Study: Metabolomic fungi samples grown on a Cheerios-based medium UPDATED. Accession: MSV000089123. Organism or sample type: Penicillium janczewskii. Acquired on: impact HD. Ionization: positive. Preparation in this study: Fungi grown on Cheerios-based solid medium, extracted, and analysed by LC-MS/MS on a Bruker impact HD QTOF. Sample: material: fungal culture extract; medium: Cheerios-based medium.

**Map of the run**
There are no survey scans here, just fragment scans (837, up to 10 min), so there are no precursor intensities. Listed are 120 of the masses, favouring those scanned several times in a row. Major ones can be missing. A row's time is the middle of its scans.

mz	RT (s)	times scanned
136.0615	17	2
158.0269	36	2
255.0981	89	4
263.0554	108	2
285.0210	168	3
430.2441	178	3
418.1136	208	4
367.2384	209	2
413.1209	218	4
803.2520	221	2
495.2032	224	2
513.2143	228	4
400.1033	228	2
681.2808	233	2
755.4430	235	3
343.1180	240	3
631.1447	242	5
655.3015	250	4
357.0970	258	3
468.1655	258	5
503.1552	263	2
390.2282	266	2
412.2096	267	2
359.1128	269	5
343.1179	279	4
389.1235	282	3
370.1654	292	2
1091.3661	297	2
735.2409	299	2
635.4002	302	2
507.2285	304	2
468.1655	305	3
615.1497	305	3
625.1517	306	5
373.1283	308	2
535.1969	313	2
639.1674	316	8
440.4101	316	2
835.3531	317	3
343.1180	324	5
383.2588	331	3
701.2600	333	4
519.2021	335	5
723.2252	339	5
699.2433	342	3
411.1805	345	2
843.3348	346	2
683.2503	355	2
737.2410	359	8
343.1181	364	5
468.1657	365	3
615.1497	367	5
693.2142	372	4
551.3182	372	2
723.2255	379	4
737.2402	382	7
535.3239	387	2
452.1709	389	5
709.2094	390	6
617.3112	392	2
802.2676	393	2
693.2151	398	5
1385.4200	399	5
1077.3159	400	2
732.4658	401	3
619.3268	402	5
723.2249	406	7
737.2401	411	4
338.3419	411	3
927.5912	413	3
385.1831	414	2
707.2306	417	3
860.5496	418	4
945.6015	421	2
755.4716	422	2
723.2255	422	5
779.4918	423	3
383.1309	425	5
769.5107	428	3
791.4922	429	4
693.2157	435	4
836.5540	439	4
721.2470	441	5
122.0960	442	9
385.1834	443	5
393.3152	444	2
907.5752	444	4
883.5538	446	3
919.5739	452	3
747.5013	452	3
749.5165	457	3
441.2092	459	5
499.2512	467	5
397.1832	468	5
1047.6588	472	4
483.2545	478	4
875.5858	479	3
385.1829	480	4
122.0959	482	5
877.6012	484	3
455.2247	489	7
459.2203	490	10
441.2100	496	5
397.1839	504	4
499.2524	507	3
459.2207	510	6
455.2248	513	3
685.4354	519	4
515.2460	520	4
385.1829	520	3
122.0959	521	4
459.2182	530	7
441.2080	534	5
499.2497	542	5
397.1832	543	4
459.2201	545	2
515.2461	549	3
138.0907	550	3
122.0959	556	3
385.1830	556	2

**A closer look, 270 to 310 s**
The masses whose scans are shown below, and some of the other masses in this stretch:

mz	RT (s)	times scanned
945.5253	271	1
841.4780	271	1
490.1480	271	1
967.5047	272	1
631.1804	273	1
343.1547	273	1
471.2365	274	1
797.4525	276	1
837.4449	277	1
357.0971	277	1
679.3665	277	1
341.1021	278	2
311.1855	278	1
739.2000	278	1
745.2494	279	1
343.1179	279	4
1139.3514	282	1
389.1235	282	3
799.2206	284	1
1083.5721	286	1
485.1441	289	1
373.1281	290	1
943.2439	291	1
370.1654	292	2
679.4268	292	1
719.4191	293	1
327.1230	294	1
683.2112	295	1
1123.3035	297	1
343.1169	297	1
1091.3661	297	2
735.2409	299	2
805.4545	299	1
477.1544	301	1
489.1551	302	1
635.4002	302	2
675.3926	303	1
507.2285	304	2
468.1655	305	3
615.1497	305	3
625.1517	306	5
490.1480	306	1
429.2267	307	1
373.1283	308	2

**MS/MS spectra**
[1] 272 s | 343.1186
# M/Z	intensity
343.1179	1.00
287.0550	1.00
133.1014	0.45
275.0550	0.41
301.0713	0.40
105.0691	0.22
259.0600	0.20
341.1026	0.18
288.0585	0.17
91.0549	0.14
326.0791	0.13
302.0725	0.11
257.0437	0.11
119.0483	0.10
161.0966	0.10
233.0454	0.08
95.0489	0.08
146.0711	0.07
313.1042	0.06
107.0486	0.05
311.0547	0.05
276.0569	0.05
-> Likely formula C19H18O6 ([M+H]+, ion C19H19O6+). Confidence 0.91.
Structure candidates for C19H18O6 [M+H]+, most likely first:
C=CC(C)(C)c1c(O)c2c3c(c(O)c(O)c(O)c3c1O)C(=O)C=C2C, p=0.07
isocudraniaxanthone B, C=CC(C)(C)c1c(OC)cc(O)c2c(=O)c3ccc(O)c(O)c3oc12, p=0.05
something else, p=0.88
Assigned peaks:
343.1179 C19H19O6+ (precursor)
301.0713 C16H13O6+ (C3H6 lost)
287.0550 C15H11O6+ (C4H8 lost)
275.0550 C14H11O6+ (C5H8 lost)
259.0600 C14H11O5+ (C5H8O lost)
257.0437 C14H9O5+ (C5H10O lost)
161.0966 C11H13O+
133.1014 C10H13+
119.0483 C8H7O+
107.0486 C7H7O+
105.0691 C8H9+
95.0489 C6H7O+
91.0549 C7H7+

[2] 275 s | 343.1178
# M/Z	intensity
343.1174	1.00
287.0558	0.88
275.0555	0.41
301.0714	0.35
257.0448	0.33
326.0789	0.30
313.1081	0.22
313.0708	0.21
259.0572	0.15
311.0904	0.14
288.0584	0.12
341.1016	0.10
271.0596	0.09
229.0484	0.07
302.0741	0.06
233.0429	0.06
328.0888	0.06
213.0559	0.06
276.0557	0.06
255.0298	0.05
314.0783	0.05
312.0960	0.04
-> Composition C19H19O6+; not identified further. Confidence 1.00.
Assigned peaks:
343.1174 C19H19O6+ (precursor)
313.0708 C17H13O6+ (C2H6 lost)
311.0904 C18H15O5+ (CH4O lost)
301.0714 C16H13O6+ (C3H6 lost)
287.0558 C15H11O6+ (C4H8 lost)
275.0555 C14H11O6+ (C5H8 lost)
271.0596 C15H11O5+ (C4H8O lost)
257.0448 C14H9O5+ (C5H10O lost)
229.0484 C13H9O4+

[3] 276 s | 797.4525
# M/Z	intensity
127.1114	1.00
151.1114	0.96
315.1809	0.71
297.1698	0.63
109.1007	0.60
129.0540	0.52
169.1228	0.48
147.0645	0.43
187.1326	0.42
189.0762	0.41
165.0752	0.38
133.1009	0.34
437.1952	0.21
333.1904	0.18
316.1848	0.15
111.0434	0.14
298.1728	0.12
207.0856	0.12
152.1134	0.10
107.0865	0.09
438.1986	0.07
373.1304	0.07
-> Tentative composition C38H69O17+. Confidence 0.57.
Assigned peaks:
437.1952 C26H29O6+
333.1904 C16H29O7+
315.1809 C16H27O6+
297.1698 C16H25O5+
207.0856 C8H15O6+
189.0762 C8H13O5+
187.1326 C10H19O3+
169.1228 C10H17O2+
165.0752 C6H13O5+
151.1114 C10H15O+
147.0645 C6H11O4+
133.1009 C10H13+
129.0540 C6H9O3+
127.1114 C8H15O+
111.0434 C6H7O2+
109.1007 C8H13+

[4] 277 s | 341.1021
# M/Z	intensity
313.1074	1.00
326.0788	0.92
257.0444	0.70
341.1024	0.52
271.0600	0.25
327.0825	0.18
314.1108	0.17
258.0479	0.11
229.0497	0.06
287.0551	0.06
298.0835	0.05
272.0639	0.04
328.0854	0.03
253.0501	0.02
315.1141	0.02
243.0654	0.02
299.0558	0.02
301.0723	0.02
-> Composition C19H17O6+; not identified further. Confidence 1.00.
Assigned peaks:
341.1024 C19H17O6+ (precursor)
326.0788 C18H14O6+•
313.1074 C18H17O5+ (CO lost)
287.0551 C15H11O6+ (C4H6 lost)
271.0600 C15H11O5+ (C4H6O lost)
257.0444 C14H9O5+ (C5H8O lost)
229.0497 C13H9O4+

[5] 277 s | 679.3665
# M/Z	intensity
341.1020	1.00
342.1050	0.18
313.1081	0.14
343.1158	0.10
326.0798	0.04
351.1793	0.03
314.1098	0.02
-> [2M+Na]+ of C17H28O6; a weak lead is CCCCCCCCCCC(C(=O)O)C1(C(=O)O)CCC(=O)O1 or something close to it. Another ion of the same compound would help confirm this. Confidence 0.68.
Assigned peaks:
341.1020 C19H17O6+

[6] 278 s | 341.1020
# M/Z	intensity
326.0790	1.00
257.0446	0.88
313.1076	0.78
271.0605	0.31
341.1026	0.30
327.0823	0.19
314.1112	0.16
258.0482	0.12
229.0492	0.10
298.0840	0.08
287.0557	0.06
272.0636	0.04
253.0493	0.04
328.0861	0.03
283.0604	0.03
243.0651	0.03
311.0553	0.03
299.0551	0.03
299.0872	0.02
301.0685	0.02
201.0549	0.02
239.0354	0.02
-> Composition C19H17O6+; not identified further. Confidence 1.00.
Assigned peaks:
341.1026 C19H17O6+ (precursor)
326.0790 C18H14O6+•
313.1076 C18H17O5+ (CO lost)
287.0557 C15H11O6+ (C4H6 lost)
271.0605 C15H11O5+ (C4H6O lost)
257.0446 C14H9O5+ (C5H8O lost)
229.0492 C13H9O4+

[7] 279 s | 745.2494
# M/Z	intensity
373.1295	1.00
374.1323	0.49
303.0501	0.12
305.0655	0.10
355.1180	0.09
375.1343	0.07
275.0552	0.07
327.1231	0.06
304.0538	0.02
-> Tentative composition C40H41O14+. Another ion of the same compound would help confirm this.

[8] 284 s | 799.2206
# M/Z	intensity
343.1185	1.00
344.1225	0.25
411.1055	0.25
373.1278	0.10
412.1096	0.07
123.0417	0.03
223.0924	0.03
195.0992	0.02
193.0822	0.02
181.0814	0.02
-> Likely formula C20H20O8 ([2M+Na]+, ion C40H40NaO16+). Another ion of the same compound would help confirm this. Confidence 0.92.
Assigned peaks:
373.1278 C20H21O7+
343.1185 C19H19O6+

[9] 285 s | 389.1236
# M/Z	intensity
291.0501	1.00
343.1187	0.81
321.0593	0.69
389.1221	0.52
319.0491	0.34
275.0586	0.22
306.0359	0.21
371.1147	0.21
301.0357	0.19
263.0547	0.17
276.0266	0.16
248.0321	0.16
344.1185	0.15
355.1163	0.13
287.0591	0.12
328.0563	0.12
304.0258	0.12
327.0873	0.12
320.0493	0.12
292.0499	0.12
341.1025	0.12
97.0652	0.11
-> Comes out with scan 8, and together they fit one molecule, C20H20O8, as [2M+Na]+ there and [M+H]+ here. So this ion is probably C20H21O8+.

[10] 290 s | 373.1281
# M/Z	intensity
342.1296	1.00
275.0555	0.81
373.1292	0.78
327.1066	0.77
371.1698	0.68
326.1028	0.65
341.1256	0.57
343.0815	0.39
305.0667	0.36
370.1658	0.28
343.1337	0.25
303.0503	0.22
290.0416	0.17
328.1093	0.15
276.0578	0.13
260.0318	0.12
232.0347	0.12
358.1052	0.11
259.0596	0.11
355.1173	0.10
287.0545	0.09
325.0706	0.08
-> Composition C20H21O7+; not identified further. A better scan would help confirm this. Much of the strong signal is not assigned to this ion.

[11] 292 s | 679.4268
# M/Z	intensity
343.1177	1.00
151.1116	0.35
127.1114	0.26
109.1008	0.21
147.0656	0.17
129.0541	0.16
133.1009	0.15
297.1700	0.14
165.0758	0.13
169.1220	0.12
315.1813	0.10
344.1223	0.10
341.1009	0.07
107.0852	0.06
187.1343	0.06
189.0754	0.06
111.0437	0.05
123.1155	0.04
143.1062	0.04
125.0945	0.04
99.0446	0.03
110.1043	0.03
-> By mass alone: 169.1220 C10H17O2+, 151.1116 C10H15O+, 133.1009 C10H13+, 127.1114 C8H15O+, 109.1008 C8H13+, 107.0852 C8H11+. No formula scored well. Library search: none.

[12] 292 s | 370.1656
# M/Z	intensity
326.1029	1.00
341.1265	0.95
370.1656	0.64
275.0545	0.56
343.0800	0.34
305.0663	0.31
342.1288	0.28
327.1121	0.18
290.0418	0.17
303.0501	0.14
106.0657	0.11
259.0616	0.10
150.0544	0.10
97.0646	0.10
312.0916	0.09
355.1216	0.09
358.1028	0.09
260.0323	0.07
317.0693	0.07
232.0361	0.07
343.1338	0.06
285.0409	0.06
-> Tentative composition C21H24NO5+.

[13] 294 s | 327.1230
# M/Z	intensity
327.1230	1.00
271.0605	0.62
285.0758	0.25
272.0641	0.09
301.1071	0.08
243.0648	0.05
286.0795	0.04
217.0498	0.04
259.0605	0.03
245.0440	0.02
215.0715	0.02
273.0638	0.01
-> Level 4: C19H19O5+.
Assigned peaks:
327.1230 C19H19O5+ (precursor)
301.1071 C17H17O5+ (C2H2 lost)
285.0758 C16H13O5+ (C3H6 lost)
271.0605 C15H11O5+ (C4H8 lost)
259.0605 C14H11O5+ (C5H8 lost)
243.0648 C14H11O4+ (C5H8O lost)
217.0498 C12H9O4+

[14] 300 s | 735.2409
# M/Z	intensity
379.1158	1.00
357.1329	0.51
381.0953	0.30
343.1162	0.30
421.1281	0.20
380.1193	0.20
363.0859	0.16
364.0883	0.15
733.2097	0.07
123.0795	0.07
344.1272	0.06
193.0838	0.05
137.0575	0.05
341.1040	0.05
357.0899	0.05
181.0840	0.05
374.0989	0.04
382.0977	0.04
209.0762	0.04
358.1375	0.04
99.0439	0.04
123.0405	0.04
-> Tentative composition C40H40NaO12+. Confidence 0.58.
Assigned peaks:
421.1281 C24H21O7+
363.0859 C21H15O6+
357.1329 C20H21O6+
343.1162 C19H19O6+
341.1040 C10H22NaO11+
193.0838 C9H14NaO3+
181.0840 C8H14NaO3+
137.0575 C6H10NaO2+
123.0795 C8H11O+

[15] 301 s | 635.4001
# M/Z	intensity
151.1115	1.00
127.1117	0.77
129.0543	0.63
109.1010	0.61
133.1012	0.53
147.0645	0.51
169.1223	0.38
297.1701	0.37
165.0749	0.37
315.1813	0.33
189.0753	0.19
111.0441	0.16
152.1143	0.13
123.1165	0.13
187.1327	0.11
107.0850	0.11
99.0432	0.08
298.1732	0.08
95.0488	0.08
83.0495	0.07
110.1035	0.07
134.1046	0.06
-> By mass alone: 169.1223 C10H17O2+, 151.1115 C10H15O+, 133.1012 C10H13+, 129.0543 C6H9O3+, 127.1117 C8H15O+, 123.1165 C9H15+, 111.0441 C6H7O2+, 109.1010 C8H13+, 107.0850 C8H11+, 95.0488 C6H7O+, 83.0495 C5H7O+. No formula scored well. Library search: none.

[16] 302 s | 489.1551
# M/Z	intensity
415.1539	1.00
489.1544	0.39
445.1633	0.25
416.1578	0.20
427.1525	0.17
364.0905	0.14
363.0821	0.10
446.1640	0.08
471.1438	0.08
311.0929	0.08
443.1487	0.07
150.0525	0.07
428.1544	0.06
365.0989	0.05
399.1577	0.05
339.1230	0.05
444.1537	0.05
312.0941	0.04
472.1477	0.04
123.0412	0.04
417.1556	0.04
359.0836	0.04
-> Tentative composition C28H25O8+. Confidence 0.57.
Assigned peaks:
489.1544 C28H25O8+ (precursor)
471.1438 C28H23O7+ (H2O lost)
445.1633 C27H25O6+ (CO2 lost)
443.1487 C27H23O6+ (CH2O2 lost)
427.1525 C27H23O5+ (CH2O3 lost)
415.1539 C26H23O5+ (C2H2O3 lost)
399.1577 C26H23O4+ (C2H2O4 lost)
339.1230 C20H19O5+

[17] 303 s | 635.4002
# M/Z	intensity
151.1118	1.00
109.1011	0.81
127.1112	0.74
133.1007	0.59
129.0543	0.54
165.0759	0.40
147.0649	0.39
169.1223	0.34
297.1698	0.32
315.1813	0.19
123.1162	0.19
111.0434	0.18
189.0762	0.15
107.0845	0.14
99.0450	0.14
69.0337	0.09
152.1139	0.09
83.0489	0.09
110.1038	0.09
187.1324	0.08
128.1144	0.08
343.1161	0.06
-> Tentative formulas, best first: C32H59O12+, score 0.71. The first would be C32H58O12 as [M+H]+. If C32H59O12+: fragment formulas: 343.1161 C19H19O6+, 297.1698 C16H25O5+, 189.0762 C8H13O5+, 187.1324 C10H19O3+, 169.1223 C10H17O2+, 165.0759 C6H13O5+, 151.1118 C10H15O+, 147.0649 C6H11O4+, 133.1007 C10H13+, 129.0543 C6H9O3+, 127.1112 C8H15O+, 123.1162 C9H15+, 111.0434 C6H7O2+, 109.1011 C8H13+, 107.0845 C8H11+, 83.0489 C5H7O+, 69.0337 C4H5O+. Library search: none.

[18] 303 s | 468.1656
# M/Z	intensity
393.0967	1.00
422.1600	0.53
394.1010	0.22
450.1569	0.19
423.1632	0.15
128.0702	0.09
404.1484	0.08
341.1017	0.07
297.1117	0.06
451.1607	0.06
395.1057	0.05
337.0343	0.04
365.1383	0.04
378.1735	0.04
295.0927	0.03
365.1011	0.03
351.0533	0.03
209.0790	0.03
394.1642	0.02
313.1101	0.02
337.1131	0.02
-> Tentative composition C25H26NO8+. Confidence 0.60.
Assigned peaks:
422.1600 C24H24NO6+ (CH2O2 lost)
404.1484 C24H22NO5+ (CH2O2 + H2O lost)
393.0967 C22H17O7+ (C3H9NO lost)
341.1017 C19H17O6+
297.1117 C18H17O4+
128.0702 C6H10NO2+

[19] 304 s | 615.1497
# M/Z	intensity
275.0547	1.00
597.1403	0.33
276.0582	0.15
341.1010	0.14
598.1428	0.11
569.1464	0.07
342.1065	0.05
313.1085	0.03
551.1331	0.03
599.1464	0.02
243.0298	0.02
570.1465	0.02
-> Tentative formulas, best first: C32H25F2N4O5S+, score 0.20; C31H27ClF3N2O6+, score 0.20. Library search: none.

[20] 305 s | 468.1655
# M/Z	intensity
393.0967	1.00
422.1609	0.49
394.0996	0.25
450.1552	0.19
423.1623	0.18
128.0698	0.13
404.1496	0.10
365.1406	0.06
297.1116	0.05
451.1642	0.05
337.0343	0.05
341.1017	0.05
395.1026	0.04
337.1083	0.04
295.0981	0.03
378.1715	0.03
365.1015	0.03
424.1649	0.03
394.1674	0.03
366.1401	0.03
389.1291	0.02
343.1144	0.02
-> Tentative composition C25H26NO8+. Confidence 0.60.
Assigned peaks:
450.1552 C25H24NO7+ (H2O lost)
422.1609 C24H24NO6+ (CH2O2 lost)
404.1496 C24H22NO5+ (CH2O2 + H2O lost)
393.0967 C22H17O7+ (C3H9NO lost)
341.1017 C19H17O6+
297.1116 C18H17O4+
128.0698 C6H10NO2+

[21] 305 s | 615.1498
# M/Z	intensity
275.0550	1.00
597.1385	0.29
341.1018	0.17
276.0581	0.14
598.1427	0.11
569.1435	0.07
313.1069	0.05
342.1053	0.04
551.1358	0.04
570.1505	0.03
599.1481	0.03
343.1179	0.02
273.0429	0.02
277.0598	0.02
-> Losses from the precursor: H2O to 597.1385. Tentative formulas, best first: C32H22F3N4O6+, score 0.46; C35H21F2N4O5+, score 0.46. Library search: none.

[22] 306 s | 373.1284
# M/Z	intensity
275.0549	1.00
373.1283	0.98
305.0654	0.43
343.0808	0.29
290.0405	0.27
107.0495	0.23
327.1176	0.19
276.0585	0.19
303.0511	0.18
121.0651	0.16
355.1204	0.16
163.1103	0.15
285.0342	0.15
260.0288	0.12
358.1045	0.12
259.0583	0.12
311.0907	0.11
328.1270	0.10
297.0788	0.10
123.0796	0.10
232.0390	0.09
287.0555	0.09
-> Tentative composition C20H21O7+. Confidence 0.88.
Assigned peaks:
373.1283 C20H21O7+ (precursor)
358.1045 C19H18O7+•
343.0808 C18H15O7+ (C2H6 lost)
311.0907 C18H15O5+ (C2H6O2 lost)
305.0654 C15H13O7+ (C5H8 lost)
290.0405 C14H10O7+•
287.0555 C15H11O6+ (C5H10O lost)
275.0549 C14H11O6+ (C6H10O lost)
123.0796 C8H11O+
121.0651 C8H9O+
107.0495 C7H7O+

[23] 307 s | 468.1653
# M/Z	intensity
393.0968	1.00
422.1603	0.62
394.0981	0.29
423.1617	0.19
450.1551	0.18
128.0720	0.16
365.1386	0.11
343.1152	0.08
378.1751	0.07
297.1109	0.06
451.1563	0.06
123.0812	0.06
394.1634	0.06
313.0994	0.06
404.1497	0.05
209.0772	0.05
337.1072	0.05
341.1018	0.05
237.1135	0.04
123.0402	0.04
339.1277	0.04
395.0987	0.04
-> Tentative composition C25H26NO8+. Confidence 0.60.
Assigned peaks:
450.1551 C25H24NO7+ (H2O lost)
422.1603 C24H24NO6+ (CH2O2 lost)
404.1497 C24H22NO5+ (CH2O2 + H2O lost)
394.1634 C23H24NO5+ (C2H2O3 lost)
393.0968 C22H17O7+ (C3H9NO lost)
365.1386 C22H21O5+
341.1018 C19H17O6+
337.1072 C20H17O5+
297.1109 C18H17O4+
123.0812 C8H11O+

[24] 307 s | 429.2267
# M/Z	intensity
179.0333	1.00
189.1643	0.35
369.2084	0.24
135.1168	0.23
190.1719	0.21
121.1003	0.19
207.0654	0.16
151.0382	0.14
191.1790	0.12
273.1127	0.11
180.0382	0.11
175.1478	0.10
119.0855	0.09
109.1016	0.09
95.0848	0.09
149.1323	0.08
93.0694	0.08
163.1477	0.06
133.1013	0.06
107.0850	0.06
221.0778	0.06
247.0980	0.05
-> C25H32O6, [M+H]+: CC(=O)OC1CCC2(C)C(CCC(C)C23Cc2c(O)cc4c(c2O3)COC4=O)C1(C)C or an isomer (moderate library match).
Assigned peaks:
273.1127 C16H17O4+
207.0654 C11H11O4+
191.1790 C14H23+
190.1719 C14H22+•
189.1643 C14H21+
179.0333 C9H7O4+
175.1478 C13H19+
163.1477 C12H19+
151.0382 C8H7O3+
149.1323 C11H17+
135.1168 C10H15+
133.1013 C10H13+
121.1003 C9H13+
119.0855 C9H11+
109.1016 C8H13+
107.0850 C8H11+
95.0848 C7H11+
93.0694 C7H9+

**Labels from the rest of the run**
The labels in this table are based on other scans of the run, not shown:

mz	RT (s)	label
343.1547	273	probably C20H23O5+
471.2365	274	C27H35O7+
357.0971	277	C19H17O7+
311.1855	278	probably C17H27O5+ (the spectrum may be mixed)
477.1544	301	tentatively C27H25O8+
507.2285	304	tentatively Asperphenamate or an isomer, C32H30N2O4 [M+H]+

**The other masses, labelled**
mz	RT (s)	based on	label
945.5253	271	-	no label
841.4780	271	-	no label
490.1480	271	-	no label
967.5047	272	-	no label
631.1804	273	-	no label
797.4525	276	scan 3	tentatively C38H69O17+
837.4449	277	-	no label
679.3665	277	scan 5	tentatively CCCCCCCCCCC(C(=O)O)C1(C(=O)O)CCC(=O)O1 or an isomer, C17H28O6 [2M+Na]+
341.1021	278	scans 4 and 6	C19H17O6+
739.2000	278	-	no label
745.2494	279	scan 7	tentatively C40H41O14+
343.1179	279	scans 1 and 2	probably C19H18O6 [M+H]+
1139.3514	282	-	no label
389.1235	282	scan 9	probably C20H20O8 [M+H]+
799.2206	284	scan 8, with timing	probably [2M+Na]+ of the molecule that gives 389.1235 (C20H20O8)
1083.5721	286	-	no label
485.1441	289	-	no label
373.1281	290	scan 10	probably C20H21O7+ (the spectrum may be mixed)
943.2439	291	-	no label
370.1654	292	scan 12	tentatively C21H24NO5+
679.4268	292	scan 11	no label
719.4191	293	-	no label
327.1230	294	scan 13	C19H19O5+
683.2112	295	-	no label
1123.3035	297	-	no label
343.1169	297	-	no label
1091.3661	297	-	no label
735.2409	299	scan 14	tentatively C40H40NaO12+
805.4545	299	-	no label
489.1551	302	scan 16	tentatively C28H25O8+
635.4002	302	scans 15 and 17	no label
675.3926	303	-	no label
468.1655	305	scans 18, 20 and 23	tentatively C25H26NO8+
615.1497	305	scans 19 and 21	no label
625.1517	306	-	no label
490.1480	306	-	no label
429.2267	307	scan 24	tentatively CC(=O)OC1CCC2(C)C(CCC(C)C23Cc2c(O)cc4c(c2O3)COC4=O)C1(C)C or an isomer, C25H32O6 [M+H]+
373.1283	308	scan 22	tentatively C20H21O7+

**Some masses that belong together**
- At 282 s, 2 masses probably come from one molecule, C20H20O8: 389.1235 [M+H]+ and 799.2206 [2M+Na]+.